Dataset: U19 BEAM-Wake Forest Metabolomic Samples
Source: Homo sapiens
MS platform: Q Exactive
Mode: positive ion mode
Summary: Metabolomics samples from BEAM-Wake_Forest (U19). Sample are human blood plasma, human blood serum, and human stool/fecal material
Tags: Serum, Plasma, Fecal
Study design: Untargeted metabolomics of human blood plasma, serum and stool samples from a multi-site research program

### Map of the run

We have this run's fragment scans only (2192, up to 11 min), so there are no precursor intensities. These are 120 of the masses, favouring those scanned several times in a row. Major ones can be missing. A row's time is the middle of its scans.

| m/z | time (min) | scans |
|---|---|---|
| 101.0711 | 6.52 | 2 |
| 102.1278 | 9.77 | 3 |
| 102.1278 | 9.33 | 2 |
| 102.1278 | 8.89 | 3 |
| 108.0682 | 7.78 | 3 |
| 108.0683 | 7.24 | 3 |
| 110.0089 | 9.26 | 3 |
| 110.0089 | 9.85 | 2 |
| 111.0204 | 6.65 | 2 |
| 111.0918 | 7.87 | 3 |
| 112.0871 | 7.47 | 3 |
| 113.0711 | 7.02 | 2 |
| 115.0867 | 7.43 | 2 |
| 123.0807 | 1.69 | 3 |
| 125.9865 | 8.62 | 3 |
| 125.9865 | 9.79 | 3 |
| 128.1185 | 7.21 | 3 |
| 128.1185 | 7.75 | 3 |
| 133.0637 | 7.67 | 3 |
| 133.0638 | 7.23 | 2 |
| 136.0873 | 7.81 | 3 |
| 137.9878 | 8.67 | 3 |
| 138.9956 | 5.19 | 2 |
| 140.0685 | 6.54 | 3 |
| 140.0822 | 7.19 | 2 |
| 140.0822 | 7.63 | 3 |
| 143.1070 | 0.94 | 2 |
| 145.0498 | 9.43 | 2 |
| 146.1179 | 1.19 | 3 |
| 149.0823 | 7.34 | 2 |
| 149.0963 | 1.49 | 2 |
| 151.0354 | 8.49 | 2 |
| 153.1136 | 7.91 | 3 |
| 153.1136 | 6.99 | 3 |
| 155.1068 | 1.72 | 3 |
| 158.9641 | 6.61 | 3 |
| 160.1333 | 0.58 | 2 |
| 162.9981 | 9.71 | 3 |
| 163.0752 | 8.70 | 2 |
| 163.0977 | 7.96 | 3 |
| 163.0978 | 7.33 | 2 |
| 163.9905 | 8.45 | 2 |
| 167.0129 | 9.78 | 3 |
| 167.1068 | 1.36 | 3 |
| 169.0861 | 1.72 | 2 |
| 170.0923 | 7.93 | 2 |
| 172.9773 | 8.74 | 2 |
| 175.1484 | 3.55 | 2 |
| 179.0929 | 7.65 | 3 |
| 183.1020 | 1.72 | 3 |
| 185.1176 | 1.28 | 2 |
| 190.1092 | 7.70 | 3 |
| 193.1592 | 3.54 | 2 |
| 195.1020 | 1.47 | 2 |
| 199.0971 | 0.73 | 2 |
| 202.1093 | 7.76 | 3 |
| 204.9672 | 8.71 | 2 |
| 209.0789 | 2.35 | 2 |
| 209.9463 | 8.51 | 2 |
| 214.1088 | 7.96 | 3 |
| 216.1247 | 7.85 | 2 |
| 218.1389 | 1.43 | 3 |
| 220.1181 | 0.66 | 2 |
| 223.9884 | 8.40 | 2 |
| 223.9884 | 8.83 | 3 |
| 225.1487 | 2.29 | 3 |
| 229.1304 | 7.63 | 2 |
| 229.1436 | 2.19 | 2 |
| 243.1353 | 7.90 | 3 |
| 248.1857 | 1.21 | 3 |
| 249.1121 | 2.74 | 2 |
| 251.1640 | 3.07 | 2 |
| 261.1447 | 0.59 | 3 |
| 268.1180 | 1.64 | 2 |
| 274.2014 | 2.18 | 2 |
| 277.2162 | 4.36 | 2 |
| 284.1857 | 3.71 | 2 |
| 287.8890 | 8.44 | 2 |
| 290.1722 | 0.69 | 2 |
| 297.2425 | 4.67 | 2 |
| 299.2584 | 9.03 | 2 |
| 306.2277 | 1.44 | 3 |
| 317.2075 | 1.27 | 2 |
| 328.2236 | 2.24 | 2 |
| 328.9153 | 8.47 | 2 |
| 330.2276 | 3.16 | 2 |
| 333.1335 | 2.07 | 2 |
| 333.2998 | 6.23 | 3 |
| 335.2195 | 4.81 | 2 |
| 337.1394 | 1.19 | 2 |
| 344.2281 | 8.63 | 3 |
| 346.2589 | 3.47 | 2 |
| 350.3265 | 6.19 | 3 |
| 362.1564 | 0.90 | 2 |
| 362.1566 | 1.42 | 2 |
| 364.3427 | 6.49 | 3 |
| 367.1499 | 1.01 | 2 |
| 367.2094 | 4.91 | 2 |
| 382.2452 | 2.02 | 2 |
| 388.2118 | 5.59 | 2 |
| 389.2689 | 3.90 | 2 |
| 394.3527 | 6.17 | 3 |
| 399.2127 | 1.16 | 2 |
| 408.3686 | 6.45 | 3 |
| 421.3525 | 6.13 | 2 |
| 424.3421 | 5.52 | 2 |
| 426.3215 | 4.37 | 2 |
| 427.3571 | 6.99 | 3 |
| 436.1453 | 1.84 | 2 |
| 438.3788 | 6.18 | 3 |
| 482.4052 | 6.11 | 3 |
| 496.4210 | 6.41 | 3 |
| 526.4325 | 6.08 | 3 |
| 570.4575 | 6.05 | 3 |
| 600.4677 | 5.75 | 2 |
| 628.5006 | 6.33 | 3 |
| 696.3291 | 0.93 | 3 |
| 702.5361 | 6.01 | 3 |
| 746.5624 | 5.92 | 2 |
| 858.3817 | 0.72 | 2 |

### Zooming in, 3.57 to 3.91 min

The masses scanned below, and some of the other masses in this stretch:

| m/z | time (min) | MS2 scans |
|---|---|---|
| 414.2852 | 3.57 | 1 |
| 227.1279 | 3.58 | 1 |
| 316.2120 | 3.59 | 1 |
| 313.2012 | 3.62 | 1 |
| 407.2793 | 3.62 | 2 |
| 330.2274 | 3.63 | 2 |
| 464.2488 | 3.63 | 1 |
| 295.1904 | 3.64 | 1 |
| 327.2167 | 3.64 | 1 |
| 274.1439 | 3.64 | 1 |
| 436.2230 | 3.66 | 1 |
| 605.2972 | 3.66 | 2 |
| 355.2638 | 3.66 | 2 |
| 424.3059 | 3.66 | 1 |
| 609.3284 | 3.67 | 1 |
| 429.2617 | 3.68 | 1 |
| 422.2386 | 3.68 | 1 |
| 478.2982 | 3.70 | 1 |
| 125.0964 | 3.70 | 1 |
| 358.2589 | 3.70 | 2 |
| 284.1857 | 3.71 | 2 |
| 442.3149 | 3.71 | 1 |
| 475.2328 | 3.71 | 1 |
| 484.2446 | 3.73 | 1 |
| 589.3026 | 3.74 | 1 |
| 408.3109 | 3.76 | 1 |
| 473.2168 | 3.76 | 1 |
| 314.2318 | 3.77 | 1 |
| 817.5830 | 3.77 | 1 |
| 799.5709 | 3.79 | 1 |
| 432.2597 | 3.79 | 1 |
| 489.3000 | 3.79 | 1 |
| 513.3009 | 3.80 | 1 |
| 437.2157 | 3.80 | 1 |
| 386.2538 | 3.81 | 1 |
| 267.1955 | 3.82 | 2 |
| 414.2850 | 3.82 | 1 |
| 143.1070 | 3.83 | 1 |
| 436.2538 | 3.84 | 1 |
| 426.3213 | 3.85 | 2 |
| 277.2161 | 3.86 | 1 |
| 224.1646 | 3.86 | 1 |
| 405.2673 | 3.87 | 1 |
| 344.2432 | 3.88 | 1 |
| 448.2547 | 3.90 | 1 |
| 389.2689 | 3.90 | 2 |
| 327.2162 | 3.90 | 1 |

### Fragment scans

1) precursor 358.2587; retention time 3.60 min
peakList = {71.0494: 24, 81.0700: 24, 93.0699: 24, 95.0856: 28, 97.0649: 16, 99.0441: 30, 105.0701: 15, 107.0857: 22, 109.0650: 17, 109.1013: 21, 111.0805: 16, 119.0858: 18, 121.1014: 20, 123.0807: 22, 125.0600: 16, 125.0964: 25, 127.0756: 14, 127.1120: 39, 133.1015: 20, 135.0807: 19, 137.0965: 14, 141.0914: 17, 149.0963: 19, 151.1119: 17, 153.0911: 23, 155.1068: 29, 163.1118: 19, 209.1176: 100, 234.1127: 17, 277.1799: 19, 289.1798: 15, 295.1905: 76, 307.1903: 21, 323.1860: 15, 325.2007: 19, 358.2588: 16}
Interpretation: Tentative composition C19H36NO5+. Estimated probability 0.64.
Peak assignments:
  358.2588 precursor
  295.1905 C17H27O4+
  277.1799 C17H25O3+
  163.1118 C11H15O+
  155.1068 C9H15O2+
  153.0911 C9H13O2+
  151.1119 C10H15O+
  149.0963 C10H13O+
  141.0914 C8H13O2+
  137.0965 C9H13O+
  135.0807 C9H11O+
  133.1015 C10H13+
  127.1120 C8H15O+
  127.0756 C7H11O2+
  125.0964 C8H13O+
  125.0600 C7H9O2+
  123.0807 C8H11O+
  121.1014 C9H13+
  119.0858 C9H11+
  111.0805 C7H11O+
  109.1013 C8H13+
  109.0650 C7H9O+
  107.0857 C8H11+
  105.0701 C8H9+
  99.0441 C5H7O2+
  97.0649 C6H9O+
  95.0856 C7H11+
  93.0699 C7H9+
  81.0700 C6H9+
  71.0494 C4H7O+

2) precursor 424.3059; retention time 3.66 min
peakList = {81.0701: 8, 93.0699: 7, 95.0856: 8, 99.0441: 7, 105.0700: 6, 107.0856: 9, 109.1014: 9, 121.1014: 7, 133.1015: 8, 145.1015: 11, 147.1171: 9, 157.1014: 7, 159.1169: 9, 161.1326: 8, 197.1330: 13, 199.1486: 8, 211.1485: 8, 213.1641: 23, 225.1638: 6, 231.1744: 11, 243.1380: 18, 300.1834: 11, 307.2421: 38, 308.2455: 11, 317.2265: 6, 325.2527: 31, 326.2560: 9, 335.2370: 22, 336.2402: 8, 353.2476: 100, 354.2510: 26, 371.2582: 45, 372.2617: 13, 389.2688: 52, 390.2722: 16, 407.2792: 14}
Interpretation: [M+NH4]+ of C24H38O5, probably 3-alpha-7-beta-12-keto, CC(CCC(=O)O)C1CCC2C3C(O)CC4CC(O)CCC4(C)C3CC(=O)C12C. Estimated probability 0.79.
Peak assignments:
  407.2792 C24H39O5+
  389.2688 C24H37O4+
  371.2582 C24H35O3+
  353.2476 C24H33O2+
  335.2370 C24H31O+
  325.2527 C23H33O+
  307.2421 C23H31+
  231.1744 C16H23O+
  225.1638 C17H21+
  213.1641 C16H21+
  211.1485 C16H19+
  199.1486 C15H19+
  197.1330 C15H17+
  161.1326 C12H17+
  159.1169 C12H15+
  157.1014 C12H13+
  147.1171 C11H15+
  145.1015 C11H13+
  133.1015 C10H13+
  121.1014 C9H13+
  109.1014 C8H13+
  107.0856 C8H11+
  105.0700 C8H9+
  99.0441 C5H7O2+
  95.0856 C7H11+
  93.0699 C7H9+
  81.0701 C6H9+
Structure candidates for C24H38O5 [M+NH4]+, most likely first:
  3-alpha-7-beta-12-keto, CC(CCC(=O)O)C1CCC2C3C(O)CC4CC(O)CCC4(C)C3CC(=O)C12C: 79%
  something else: 21%

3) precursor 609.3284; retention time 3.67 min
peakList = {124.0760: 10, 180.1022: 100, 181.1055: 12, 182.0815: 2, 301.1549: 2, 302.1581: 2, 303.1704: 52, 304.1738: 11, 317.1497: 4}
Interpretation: Tentative composition C33H45N4O7+. Estimated probability 0.87.
Peak assignments:
  303.1704 C17H23N2O3+
  180.1022 C10H14NO2+
  124.0760 C7H10NO+

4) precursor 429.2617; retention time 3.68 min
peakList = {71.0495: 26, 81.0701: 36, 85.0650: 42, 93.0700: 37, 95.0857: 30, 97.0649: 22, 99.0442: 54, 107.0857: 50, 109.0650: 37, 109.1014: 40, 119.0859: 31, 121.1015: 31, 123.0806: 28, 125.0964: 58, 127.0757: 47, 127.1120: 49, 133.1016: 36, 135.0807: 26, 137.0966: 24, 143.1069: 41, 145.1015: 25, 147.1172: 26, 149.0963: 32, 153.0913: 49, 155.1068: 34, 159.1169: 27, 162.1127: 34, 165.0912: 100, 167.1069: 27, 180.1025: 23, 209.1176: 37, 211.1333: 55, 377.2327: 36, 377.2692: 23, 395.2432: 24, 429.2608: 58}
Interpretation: Appears at about the same time as scan 2, and the two masses fit one molecule, C24H38O5, as [M+NH4]+ there and [M+Na]+ here. The ion is then C24H38NaO5+.
Peak assignments:
  429.2608 precursor
  377.2692 C23H37O4+
  377.2327 C22H33O5+
  211.1333 C12H19O3+
  209.1176 C12H17O3+
  167.1069 C10H15O2+
  165.0912 C10H13O2+
  159.1169 C12H15+
  155.1068 C9H15O2+
  153.0913 C9H13O2+
  149.0963 C10H13O+
  147.1172 C11H15+
  145.1015 C11H13+
  143.1069 C8H15O2+
  137.0966 C9H13O+
  135.0807 C9H11O+
  133.1016 C10H13+
  127.1120 C8H15O+
  127.0757 C7H11O2+
  125.0964 C8H13O+
  123.0806 C8H11O+
  121.1015 C9H13+
  119.0859 C9H11+
  109.1014 C8H13+
  109.0650 C7H9O+
  107.0857 C8H11+
  99.0442 C5H7O2+
  97.0649 C6H9O+
  95.0857 C7H11+
  93.0700 C7H9+
  85.0650 C5H9O+
  81.0701 C6H9+
  71.0495 C4H7O+

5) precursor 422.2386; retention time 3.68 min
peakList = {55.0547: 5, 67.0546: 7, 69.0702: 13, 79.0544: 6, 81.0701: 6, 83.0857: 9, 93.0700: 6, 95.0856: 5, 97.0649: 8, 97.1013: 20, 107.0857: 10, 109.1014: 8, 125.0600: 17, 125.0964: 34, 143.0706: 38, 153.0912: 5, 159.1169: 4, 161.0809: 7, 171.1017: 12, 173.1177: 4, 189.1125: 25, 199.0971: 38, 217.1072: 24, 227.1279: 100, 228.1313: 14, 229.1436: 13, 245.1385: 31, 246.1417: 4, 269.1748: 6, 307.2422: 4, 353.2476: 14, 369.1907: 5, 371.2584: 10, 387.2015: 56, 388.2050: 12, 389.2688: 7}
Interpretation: Tentative composition C19H36NO9+.
Peak assignments:
  387.2015 C19H31O8+
  369.1907 C19H29O7+
  269.1748 C15H25O4+
  245.1385 C12H21O5+
  229.1436 C12H21O4+
  227.1279 C12H19O4+
  217.1072 C10H17O5+
  199.0971 C10H15O4+
  189.1125 C9H17O4+
  171.1017 C9H15O3+
  161.0809 C7H13O4+
  159.1169 C12H15+
  153.0912 C9H13O2+
  143.0706 C7H11O3+
  125.0964 C8H13O+
  125.0600 C7H9O2+
  109.1014 C8H13+
  107.0857 C8H11+
  97.1013 C7H13+
  97.0649 C6H9O+
  95.0856 C7H11+
  93.0700 C7H9+
  83.0857 C6H11+
  81.0701 C6H9+
  79.0544 C6H7+
  69.0702 C5H9+
  67.0546 C5H7+
  55.0547 C4H7+

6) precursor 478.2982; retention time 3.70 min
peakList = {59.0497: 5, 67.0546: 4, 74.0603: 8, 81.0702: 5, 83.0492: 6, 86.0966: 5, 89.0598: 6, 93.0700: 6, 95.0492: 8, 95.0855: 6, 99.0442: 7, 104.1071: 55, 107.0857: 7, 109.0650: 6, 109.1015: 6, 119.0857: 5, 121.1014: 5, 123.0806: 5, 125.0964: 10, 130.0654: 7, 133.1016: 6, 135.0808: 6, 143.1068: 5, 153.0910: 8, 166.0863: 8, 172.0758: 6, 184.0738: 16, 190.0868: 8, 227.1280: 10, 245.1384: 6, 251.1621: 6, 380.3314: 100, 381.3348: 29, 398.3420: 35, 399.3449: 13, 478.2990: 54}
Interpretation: Tentative composition C27H44NO4S+. This scan alone may not settle the call. Estimated probability 0.76.
Peak assignments:
  478.2990 precursor
  398.3420 C27H44NO+
  380.3314 C27H42N+
  227.1280 C12H19O4+
  190.0868 C11H12NO2+
  172.0758 C11H10NO+
  166.0863 C9H12NO2+
  153.0910 C9H13O2+
  143.1068 C8H15O2+
  135.0808 C9H11O+
  133.1016 C10H13+
  130.0654 C9H8N+
  125.0964 C8H13O+
  123.0806 C8H11O+
  121.1014 C9H13+
  119.0857 C9H11+
  109.1015 C8H13+
  109.0650 C7H9O+
  107.0857 C8H11+
  104.1071 C5H14NO+
  99.0442 C5H7O2+
  95.0855 C7H11+
  95.0492 C6H7O+
  93.0700 C7H9+
  86.0966 C5H12N+
  83.0492 C5H7O+
  81.0702 C6H9+
  74.0603 C3H8NO+
  67.0546 C5H7+
  59.0497 C3H7O+

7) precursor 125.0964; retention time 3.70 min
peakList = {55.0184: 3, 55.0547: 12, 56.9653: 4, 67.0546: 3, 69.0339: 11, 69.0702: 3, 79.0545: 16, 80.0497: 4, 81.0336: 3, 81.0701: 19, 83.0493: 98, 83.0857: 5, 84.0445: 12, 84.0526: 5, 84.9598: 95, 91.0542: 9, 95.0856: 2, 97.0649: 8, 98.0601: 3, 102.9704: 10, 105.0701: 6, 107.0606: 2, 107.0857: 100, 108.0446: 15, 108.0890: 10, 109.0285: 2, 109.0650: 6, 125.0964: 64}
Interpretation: Likely formula C8H12O ([M+H]+, ion C8H13O+). Estimated probability 0.84.
Peak assignments:
  125.0964 precursor
  109.0650 C7H9O+
  107.0857 C8H11+
  97.0649 C6H9O+
  91.0542 C7H7+
  83.0857 C6H11+
  83.0493 C5H7O+
  81.0701 C6H9+
  79.0545 C6H7+
  69.0339 C4H5O+
  55.0547 C4H7+
Structure candidates for C8H12O [M+H]+, most likely first:
  3,6-dimethylcyclohex-3-en-1-one, CC1=CCC(C)C(=O)C1: 9%
  6-Methyl-3,5-heptadien-2-one, CC(=O)C=CC=C(C)C: 9%
  4,6-dimethylcyclohex-3-en-1-one, CC1=CCC(=O)C(C)C1: 5%
  3,5,5-trimethyl-2-cyclopenten-1-one, CC1=CC(=O)C(C)(C)C1: 3%
  something else: 74%

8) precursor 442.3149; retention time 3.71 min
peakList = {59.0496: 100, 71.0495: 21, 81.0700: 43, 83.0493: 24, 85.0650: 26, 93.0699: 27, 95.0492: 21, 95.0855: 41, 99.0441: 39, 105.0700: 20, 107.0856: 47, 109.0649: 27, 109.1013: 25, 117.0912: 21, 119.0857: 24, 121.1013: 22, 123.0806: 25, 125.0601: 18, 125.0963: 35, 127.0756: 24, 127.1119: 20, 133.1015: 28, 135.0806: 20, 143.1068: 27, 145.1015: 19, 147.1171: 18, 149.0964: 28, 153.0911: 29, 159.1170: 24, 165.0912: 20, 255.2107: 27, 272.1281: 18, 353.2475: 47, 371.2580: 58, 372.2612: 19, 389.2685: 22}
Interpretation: Tentative composition C24H44NO6+. Another ion of the same compound would help confirm this. Estimated probability 0.58.
Peak assignments:
  389.2685 C24H37O4+
  371.2580 C24H35O3+
  353.2475 C24H33O2+
  165.0912 C10H13O2+
  159.1170 C12H15+
  153.0911 C9H13O2+
  149.0964 C10H13O+
  147.1171 C11H15+
  145.1015 C11H13+
  143.1068 C8H15O2+
  135.0806 C9H11O+
  133.1015 C10H13+
  127.1119 C8H15O+
  127.0756 C7H11O2+
  125.0963 C8H13O+
  125.0601 C7H9O2+
  123.0806 C8H11O+
  121.1013 C9H13+
  119.0857 C9H11+
  117.0912 C6H13O2+
  109.1013 C8H13+
  109.0649 C7H9O+
  107.0856 C8H11+
  105.0700 C8H9+
  99.0441 C5H7O2+
  95.0855 C7H11+
  95.0492 C6H7O+
  93.0699 C7H9+
  85.0650 C5H9O+
  83.0493 C5H7O+
  81.0700 C6H9+
  71.0495 C4H7O+
  59.0496 C3H7O+

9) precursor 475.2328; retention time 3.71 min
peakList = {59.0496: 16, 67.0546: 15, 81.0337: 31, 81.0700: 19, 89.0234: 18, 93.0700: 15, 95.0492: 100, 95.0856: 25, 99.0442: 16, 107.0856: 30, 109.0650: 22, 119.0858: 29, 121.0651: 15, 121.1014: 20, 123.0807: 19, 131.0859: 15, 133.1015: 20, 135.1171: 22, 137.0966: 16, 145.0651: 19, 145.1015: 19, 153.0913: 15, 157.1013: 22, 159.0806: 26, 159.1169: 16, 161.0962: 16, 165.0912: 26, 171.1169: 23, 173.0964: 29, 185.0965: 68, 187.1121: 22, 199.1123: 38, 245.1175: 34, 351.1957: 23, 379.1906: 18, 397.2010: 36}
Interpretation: Likely formula C26H34O8 ([M+H]+, ion C26H35O8+). Estimated probability 0.85.
Peak assignments:
  397.2010 C24H29O5+
  379.1906 C24H27O4+
  351.1957 C23H27O3+
  245.1175 C15H17O3+
  199.1123 C14H15O+
  187.1121 C13H15O+
  185.0965 C13H13O+
  173.0964 C12H13O+
  171.1169 C13H15+
  165.0912 C10H13O2+
  161.0962 C11H13O+
  159.1169 C12H15+
  159.0806 C11H11O+
  157.1013 C12H13+
  153.0913 C9H13O2+
  145.1015 C11H13+
  145.0651 C10H9O+
  137.0966 C9H13O+
  135.1171 C10H15+
  133.1015 C10H13+
  131.0859 C10H11+
  123.0807 C8H11O+
  121.1014 C9H13+
  121.0651 C8H9O+
  119.0858 C9H11+
  109.0650 C7H9O+
  107.0856 C8H11+
  99.0442 C5H7O2+
  95.0856 C7H11+
  95.0492 C6H7O+
  93.0700 C7H9+
  89.0234 C3H5O3+
  81.0700 C6H9+
  81.0337 C5H5O+
  67.0546 C5H7+
  59.0496 C3H7O+

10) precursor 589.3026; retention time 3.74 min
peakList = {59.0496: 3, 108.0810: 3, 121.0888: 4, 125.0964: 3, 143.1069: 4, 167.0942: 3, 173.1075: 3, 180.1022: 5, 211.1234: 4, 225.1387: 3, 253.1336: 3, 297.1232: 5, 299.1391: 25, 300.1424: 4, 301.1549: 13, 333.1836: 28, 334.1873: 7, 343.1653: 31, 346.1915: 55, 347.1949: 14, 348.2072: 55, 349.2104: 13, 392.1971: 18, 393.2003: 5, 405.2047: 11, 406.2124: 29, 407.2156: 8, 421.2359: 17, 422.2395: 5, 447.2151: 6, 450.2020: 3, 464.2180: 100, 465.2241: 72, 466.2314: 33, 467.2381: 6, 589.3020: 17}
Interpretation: Likely formula C33H40N4O6 ([M+H]+, ion C33H41N4O6+). Estimated probability 0.85.
Peak assignments:
  589.3020 precursor
  464.2180 C26H30N3O5+
  421.2359 C25H31N3O3+•
  406.2124 C24H28N3O3+
  405.2047 C24H27N3O3+•
  392.1971 C23H26N3O3+
  348.2072 C22H26N3O+
  346.1915 C22H24N3O+
  343.1653 C19H23N2O4+
  333.1836 C21H23N3O+•
  301.1549 C17H21N2O3+
  299.1391 C17H19N2O3+
  297.1232 C17H17N2O3+
  211.1234 C14H15N2+
  180.1022 C10H14NO2+
Structure candidates for C33H40N4O6 [M+H]+, most likely first:
  CC=C1C(=CC2=NC(=Cc3[nH]c(CC4NC(=O)C(CC)=C4C)c(C)c3CCC(=O)O)C(CCC(=O)O)=C2C)NC(=O)C1C (in silico): 13%
  something else: 87%

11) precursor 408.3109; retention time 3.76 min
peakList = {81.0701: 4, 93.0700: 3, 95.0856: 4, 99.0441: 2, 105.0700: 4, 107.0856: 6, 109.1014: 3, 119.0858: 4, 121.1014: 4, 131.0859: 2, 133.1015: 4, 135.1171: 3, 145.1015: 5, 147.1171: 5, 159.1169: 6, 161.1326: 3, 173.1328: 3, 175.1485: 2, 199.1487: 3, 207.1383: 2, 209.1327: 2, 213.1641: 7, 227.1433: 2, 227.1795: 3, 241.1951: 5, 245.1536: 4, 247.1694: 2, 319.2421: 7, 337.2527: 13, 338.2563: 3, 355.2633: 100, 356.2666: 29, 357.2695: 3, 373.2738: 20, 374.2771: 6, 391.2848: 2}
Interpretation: [M+NH4]+ of C24H38O4; a weak lead is 7alpha-hydroxy-3-oxo-5beta-cholan-24-oate, CC(CCC(=O)O)C1CCC2C3C(O)CC4CC(=O)CCC4(C)C3CCC12C or something close to it. Estimated probability 0.68.
Peak assignments:
  373.2738 C24H37O3+
  355.2633 C24H35O2+
  337.2527 C24H33O+
  319.2421 C24H31+
  213.1641 C16H21+
  159.1169 C12H15+
  147.1171 C11H15+
  145.1015 C11H13+
  107.0856 C8H11+
  95.0856 C7H11+
  81.0701 C6H9+

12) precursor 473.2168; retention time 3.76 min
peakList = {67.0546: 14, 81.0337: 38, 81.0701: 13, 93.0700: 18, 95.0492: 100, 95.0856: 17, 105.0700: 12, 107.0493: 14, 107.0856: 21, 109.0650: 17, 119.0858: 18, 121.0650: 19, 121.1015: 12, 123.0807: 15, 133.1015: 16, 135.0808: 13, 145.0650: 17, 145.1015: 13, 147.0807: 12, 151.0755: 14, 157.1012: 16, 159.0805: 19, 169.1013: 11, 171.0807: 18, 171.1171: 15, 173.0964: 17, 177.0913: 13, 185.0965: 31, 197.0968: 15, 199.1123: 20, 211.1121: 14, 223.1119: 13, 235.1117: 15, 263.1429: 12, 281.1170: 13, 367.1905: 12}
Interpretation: Likely formula C26H32O8 ([M+H]+, ion C26H33O8+). Estimated probability 0.88.
Peak assignments:
  367.1905 C23H27O4+
  281.1170 C18H17O3+
  263.1429 C19H19O+
  235.1117 C17H15O+
  223.1119 C16H15O+
  211.1121 C15H15O+
  199.1123 C14H15O+
  197.0968 C14H13O+
  185.0965 C13H13O+
  177.0913 C11H13O2+
  173.0964 C12H13O+
  171.1171 C13H15+
  171.0807 C12H11O+
  169.1013 C13H13+
  159.0805 C11H11O+
  157.1012 C12H13+
  151.0755 C9H11O2+
  147.0807 C10H11O+
  145.1015 C11H13+
  145.0650 C10H9O+
  135.0808 C9H11O+
  133.1015 C10H13+
  123.0807 C8H11O+
  121.1015 C9H13+
  121.0650 C8H9O+
  119.0858 C9H11+
  109.0650 C7H9O+
  107.0856 C8H11+
  107.0493 C7H7O+
  105.0700 C8H9+
  95.0856 C7H11+
  95.0492 C6H7O+
  93.0700 C7H9+
  81.0701 C6H9+
  81.0337 C5H5O+
  67.0546 C5H7+
Structure candidates for C26H32O8 [M+H]+, most likely first:
  deoxylimonoic acid, CC1=C2CC(=O)OC(c3ccoc3)C2(C)CCC1C12COC(=O)CC1OC(C)(C)C2CC(=O)O: 26%
  C=C1C2CCC3(C)C(c4ccoc4)OC(=O)CC13OC1CC(=O)OC(C)(C)C(C(=O)OC)C12C: 6%
  CC1(C)OC2CC(=O)OCC23C1CC(=O)C1(C)C3CCC2(C)C(c3ccoc3)OC(=O)CC21O: 4%
  C=C1C2CCC3(C)C(c4ccoc4)OC(=O)CC13OC1CC(=O)C(C)(C)C(C(O)C(=O)O)C12C: 4%
  something else: 60%

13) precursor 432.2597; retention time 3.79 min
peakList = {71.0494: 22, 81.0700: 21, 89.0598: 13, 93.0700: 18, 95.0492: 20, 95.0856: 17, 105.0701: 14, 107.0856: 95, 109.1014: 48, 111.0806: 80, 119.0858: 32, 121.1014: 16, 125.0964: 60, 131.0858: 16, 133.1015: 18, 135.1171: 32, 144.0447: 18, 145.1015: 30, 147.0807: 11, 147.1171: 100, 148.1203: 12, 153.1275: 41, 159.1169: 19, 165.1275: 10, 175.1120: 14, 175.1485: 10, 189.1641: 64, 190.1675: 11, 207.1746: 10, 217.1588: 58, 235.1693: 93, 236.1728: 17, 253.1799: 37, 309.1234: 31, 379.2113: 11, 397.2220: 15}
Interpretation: Likely formula C21H34O8 ([M+NH4]+, ion C21H38NO8+). This scan alone may not settle the call. Estimated probability 0.92.
Peak assignments:
  397.2220 C21H33O7+
  379.2113 C21H31O6+
  253.1799 C15H25O3+
  235.1693 C15H23O2+
  217.1588 C15H21O+
  207.1746 C14H23O+
  189.1641 C14H21+
  175.1485 C13H19+
  175.1120 C12H15O+
  165.1275 C11H17O+
  159.1169 C12H15+
  153.1275 C10H17O+
  147.1171 C11H15+
  147.0807 C10H11O+
  145.1015 C11H13+
  135.1171 C10H15+
  133.1015 C10H13+
  131.0858 C10H11+
  125.0964 C8H13O+
  121.1014 C9H13+
  119.0858 C9H11+
  111.0806 C7H11O+
  109.1014 C8H13+
  107.0856 C8H11+
  105.0701 C8H9+
  95.0856 C7H11+
  95.0492 C6H7O+
  93.0700 C7H9+
  89.0598 C4H9O2+
  81.0700 C6H9+
  71.0494 C4H7O+

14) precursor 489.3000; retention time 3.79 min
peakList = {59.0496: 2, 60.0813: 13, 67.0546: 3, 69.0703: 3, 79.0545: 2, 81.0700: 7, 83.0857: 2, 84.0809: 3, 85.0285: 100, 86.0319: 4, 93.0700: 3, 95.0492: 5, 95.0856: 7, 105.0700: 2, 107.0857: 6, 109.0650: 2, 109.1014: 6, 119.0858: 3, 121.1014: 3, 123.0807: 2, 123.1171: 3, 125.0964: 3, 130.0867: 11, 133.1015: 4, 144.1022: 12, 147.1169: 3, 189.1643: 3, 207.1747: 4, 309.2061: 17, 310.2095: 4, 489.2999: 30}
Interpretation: By mass alone: 144.1022 C7H14NO2+, 130.0867 C6H12NO2+, 109.1014 C8H13+, 107.0857 C8H11+, 95.0856 C7H11+, 85.0285 C4H5O2+, 81.0700 C6H9+, 60.0813 C3H10N+.

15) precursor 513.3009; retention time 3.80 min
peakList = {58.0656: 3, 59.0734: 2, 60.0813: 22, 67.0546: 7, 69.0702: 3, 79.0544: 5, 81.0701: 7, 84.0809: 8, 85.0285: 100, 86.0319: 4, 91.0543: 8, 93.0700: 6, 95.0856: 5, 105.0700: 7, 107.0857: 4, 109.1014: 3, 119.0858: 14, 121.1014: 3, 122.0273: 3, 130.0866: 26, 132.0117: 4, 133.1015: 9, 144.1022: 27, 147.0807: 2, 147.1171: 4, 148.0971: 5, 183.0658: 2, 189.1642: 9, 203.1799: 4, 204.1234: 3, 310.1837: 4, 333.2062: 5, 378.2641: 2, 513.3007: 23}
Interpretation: By mass alone: 144.1022 C7H14NO2+, 133.1015 C10H13+, 130.0866 C6H12NO2+, 119.0858 C9H11+, 105.0700 C8H9+, 95.0856 C7H11+, 93.0700 C7H9+, 91.0543 C7H7+, 85.0285 C4H5O2+, 84.0809 C5H10N+, 81.0701 C6H9+, 67.0546 C5H7+, 60.0813 C3H10N+. Ranked ion formulas (unconfirmed): C22H45N2O11+ 0.14.

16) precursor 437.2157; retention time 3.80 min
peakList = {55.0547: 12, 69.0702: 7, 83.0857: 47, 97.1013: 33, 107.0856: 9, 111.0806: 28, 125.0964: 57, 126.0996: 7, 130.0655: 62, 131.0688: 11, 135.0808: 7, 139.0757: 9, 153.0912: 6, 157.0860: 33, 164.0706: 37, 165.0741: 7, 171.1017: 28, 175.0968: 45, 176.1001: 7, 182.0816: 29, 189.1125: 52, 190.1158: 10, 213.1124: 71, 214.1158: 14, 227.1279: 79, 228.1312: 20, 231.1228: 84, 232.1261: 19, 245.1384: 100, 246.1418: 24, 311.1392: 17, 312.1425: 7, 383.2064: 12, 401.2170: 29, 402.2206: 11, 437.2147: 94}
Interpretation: Appears at about the same time as scan 13, and the two masses fit one molecule, C21H34O8, as [M+NH4]+ there and [M+Na]+ here. From this scan alone: Tentative composition C22H30N4NaO4+. Estimated probability 0.52.
Peak assignments:
  437.2147 precursor
  383.2064 C19H28N4NaO3+
  311.1392 C18H19N2O3+
  245.1384 C11H18N4NaO+
  231.1228 C10H16N4NaO+
  213.1124 C11H17O4+
  189.1125 C9H17O4+
  182.0816 C9H12NO3+
  175.0968 C8H15O4+
  171.1017 C9H15O3+
  164.0706 C9H10NO2+
  157.0860 C8H13O3+
  153.0912 C9H13O2+
  139.0757 C8H11O2+
  135.0808 C9H11O+
  130.0655 C9H8N+
  125.0964 C8H13O+
  111.0806 C7H11O+
  107.0856 C8H11+
  97.1013 C7H13+
  83.0857 C6H11+
  69.0702 C5H9+
  55.0547 C4H7+

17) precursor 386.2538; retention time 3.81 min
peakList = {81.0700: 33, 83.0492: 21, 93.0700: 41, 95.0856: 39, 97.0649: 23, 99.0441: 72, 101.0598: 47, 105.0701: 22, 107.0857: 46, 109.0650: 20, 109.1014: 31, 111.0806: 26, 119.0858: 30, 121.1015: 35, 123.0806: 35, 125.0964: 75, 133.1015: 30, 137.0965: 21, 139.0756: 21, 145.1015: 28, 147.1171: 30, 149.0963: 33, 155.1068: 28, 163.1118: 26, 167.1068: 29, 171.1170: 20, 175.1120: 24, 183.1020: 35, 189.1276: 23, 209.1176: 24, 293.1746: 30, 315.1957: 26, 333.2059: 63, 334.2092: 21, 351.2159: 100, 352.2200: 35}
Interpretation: Tentative composition C20H36NO6+. Estimated probability 0.85.
Peak assignments:
  351.2159 C20H31O5+
  333.2059 C20H29O4+
  315.1957 C20H27O3+
  293.1746 C17H25O4+
  209.1176 C12H17O3+
  189.1276 C13H17O+
  183.1020 C10H15O3+
  175.1120 C12H15O+
  171.1170 C13H15+
  167.1068 C10H15O2+
  163.1118 C11H15O+
  155.1068 C9H15O2+
  149.0963 C10H13O+
  147.1171 C11H15+
  145.1015 C11H13+
  139.0756 C8H11O2+
  137.0965 C9H13O+
  133.1015 C10H13+
  125.0964 C8H13O+
  123.0806 C8H11O+
  121.1015 C9H13+
  119.0858 C9H11+
  111.0806 C7H11O+
  109.1014 C8H13+
  109.0650 C7H9O+
  107.0857 C8H11+
  105.0701 C8H9+
  101.0598 C5H9O2+
  99.0441 C5H7O2+
  97.0649 C6H9O+
  95.0856 C7H11+
  93.0700 C7H9+
  83.0492 C5H7O+
  81.0700 C6H9+

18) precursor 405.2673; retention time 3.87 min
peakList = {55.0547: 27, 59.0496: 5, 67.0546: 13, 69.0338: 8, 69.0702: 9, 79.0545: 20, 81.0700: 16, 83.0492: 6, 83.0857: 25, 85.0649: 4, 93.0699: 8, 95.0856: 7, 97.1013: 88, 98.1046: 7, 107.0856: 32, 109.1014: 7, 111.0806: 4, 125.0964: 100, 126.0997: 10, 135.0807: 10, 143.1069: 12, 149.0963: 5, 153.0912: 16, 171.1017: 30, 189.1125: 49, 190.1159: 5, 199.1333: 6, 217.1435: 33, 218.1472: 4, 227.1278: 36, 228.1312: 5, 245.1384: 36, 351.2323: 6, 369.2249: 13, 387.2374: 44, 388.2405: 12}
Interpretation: By mass alone: 171.1017 C9H15O3+, 153.0912 C9H13O2+, 143.1069 C8H15O2+, 135.0807 C9H11O+, 125.0964 C8H13O+, 109.1014 C8H13+, 107.0856 C8H11+, 97.1013 C7H13+, 95.0856 C7H11+, 93.0699 C7H9+, 83.0857 C6H11+, 83.0492 C5H7O+, 81.0700 C6H9+, 79.0545 C6H7+, 69.0702 C5H9+, 69.0338 C4H5O+, 67.0546 C5H7+, 55.0547 C4H7+. Ranked ion formulas (unconfirmed): C21H41O5S+ 0.41.

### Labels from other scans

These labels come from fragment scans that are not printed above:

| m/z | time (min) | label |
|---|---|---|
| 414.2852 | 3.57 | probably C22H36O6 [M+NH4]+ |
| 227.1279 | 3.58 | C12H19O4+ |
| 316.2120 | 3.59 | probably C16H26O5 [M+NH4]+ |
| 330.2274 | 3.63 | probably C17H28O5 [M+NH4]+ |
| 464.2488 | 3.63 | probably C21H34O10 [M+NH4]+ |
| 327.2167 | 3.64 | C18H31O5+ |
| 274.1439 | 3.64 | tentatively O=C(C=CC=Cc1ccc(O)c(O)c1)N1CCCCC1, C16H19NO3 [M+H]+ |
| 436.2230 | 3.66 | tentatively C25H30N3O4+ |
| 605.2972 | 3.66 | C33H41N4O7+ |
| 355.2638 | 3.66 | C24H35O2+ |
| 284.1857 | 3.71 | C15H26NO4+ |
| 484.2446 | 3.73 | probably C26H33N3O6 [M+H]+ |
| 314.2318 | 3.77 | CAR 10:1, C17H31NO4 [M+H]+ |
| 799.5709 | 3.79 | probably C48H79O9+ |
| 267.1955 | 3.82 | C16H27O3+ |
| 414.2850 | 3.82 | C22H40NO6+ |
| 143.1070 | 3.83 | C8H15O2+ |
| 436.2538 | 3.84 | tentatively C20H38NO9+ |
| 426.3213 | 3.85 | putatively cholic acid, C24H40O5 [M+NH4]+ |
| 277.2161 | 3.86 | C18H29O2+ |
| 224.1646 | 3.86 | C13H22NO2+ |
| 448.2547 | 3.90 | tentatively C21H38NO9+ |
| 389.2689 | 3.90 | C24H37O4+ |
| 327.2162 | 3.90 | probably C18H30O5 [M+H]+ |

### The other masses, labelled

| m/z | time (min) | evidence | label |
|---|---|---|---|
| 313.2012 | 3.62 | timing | probably [M+H]+ of the molecule that gives 330.2274 (C17H28O5) |
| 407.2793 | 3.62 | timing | probably [M+H]+ of the molecule that gives 424.3059 (likely 3-alpha-7-beta-12-keto) |
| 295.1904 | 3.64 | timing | probably [M+H-H2O]+ of the molecule that gives 330.2274 (C17H28O5) |
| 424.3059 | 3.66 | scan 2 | likely 3-alpha-7-beta-12-keto, C24H38O5 [M+NH4]+ |
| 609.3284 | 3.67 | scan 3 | tentatively C33H45N4O7+ |
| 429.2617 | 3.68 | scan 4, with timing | probably [M+Na]+ of the molecule that gives 424.3059 (likely 3-alpha-7-beta-12-keto) |
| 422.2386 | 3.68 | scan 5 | tentatively C19H36NO9+ |
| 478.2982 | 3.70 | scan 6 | tentatively C27H44NO4S+ |
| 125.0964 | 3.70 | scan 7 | probably C8H12O [M+H]+ |
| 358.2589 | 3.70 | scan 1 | tentatively C19H36NO5+ |
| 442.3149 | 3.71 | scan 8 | tentatively C24H44NO6+ |
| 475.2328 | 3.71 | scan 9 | probably C26H34O8 [M+H]+ |
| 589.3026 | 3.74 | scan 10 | probably C33H40N4O6 [M+H]+ |
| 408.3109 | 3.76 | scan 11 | tentatively 7alpha-hydroxy-3-oxo-5beta-cholan-24-oate or an isomer, C24H38O4 [M+NH4]+ |
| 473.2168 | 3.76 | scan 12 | probably C26H32O8 [M+H]+ |
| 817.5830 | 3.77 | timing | probably [2M+H]+ of the molecule that gives 426.3213 (putatively cholic acid) |
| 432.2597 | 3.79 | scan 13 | probably C21H34O8 [M+NH4]+ |
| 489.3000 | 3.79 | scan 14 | unassigned |
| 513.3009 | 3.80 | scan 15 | unassigned |
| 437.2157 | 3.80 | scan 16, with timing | tentatively C22H30N4NaO4+, though it may just be [M+Na]+ of the molecule that gives 432.2597 (C21H34O8) |
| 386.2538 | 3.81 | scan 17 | tentatively C20H36NO6+ |
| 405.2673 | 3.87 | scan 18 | unassigned |
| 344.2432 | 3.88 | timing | probably [M+NH4]+ of the molecule that gives 327.2162 (C18H30O5) |

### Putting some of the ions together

- At 3.63 min, 3 masses probably come from one molecule, C17H28O5: 330.2274 [M+NH4]+, 313.2012 [M+H]+ and 295.1904 [M+H-H2O]+.
- At 3.66 min, 3 masses probably come from one molecule, likely 3-alpha-7-beta-12-keto (C24H38O5): 424.3059 [M+NH4]+, 407.2793 [M+H]+ and 429.2617 [M+Na]+.
- At 3.85 min, 2 masses probably come from one molecule, putatively cholic acid (C24H40O5): 426.3213 [M+NH4]+ and 817.5830 [2M+H]+.
- At 3.90 min, 2 masses probably come from one molecule, C18H30O5: 327.2162 [M+H]+ and 344.2432 [M+NH4]+.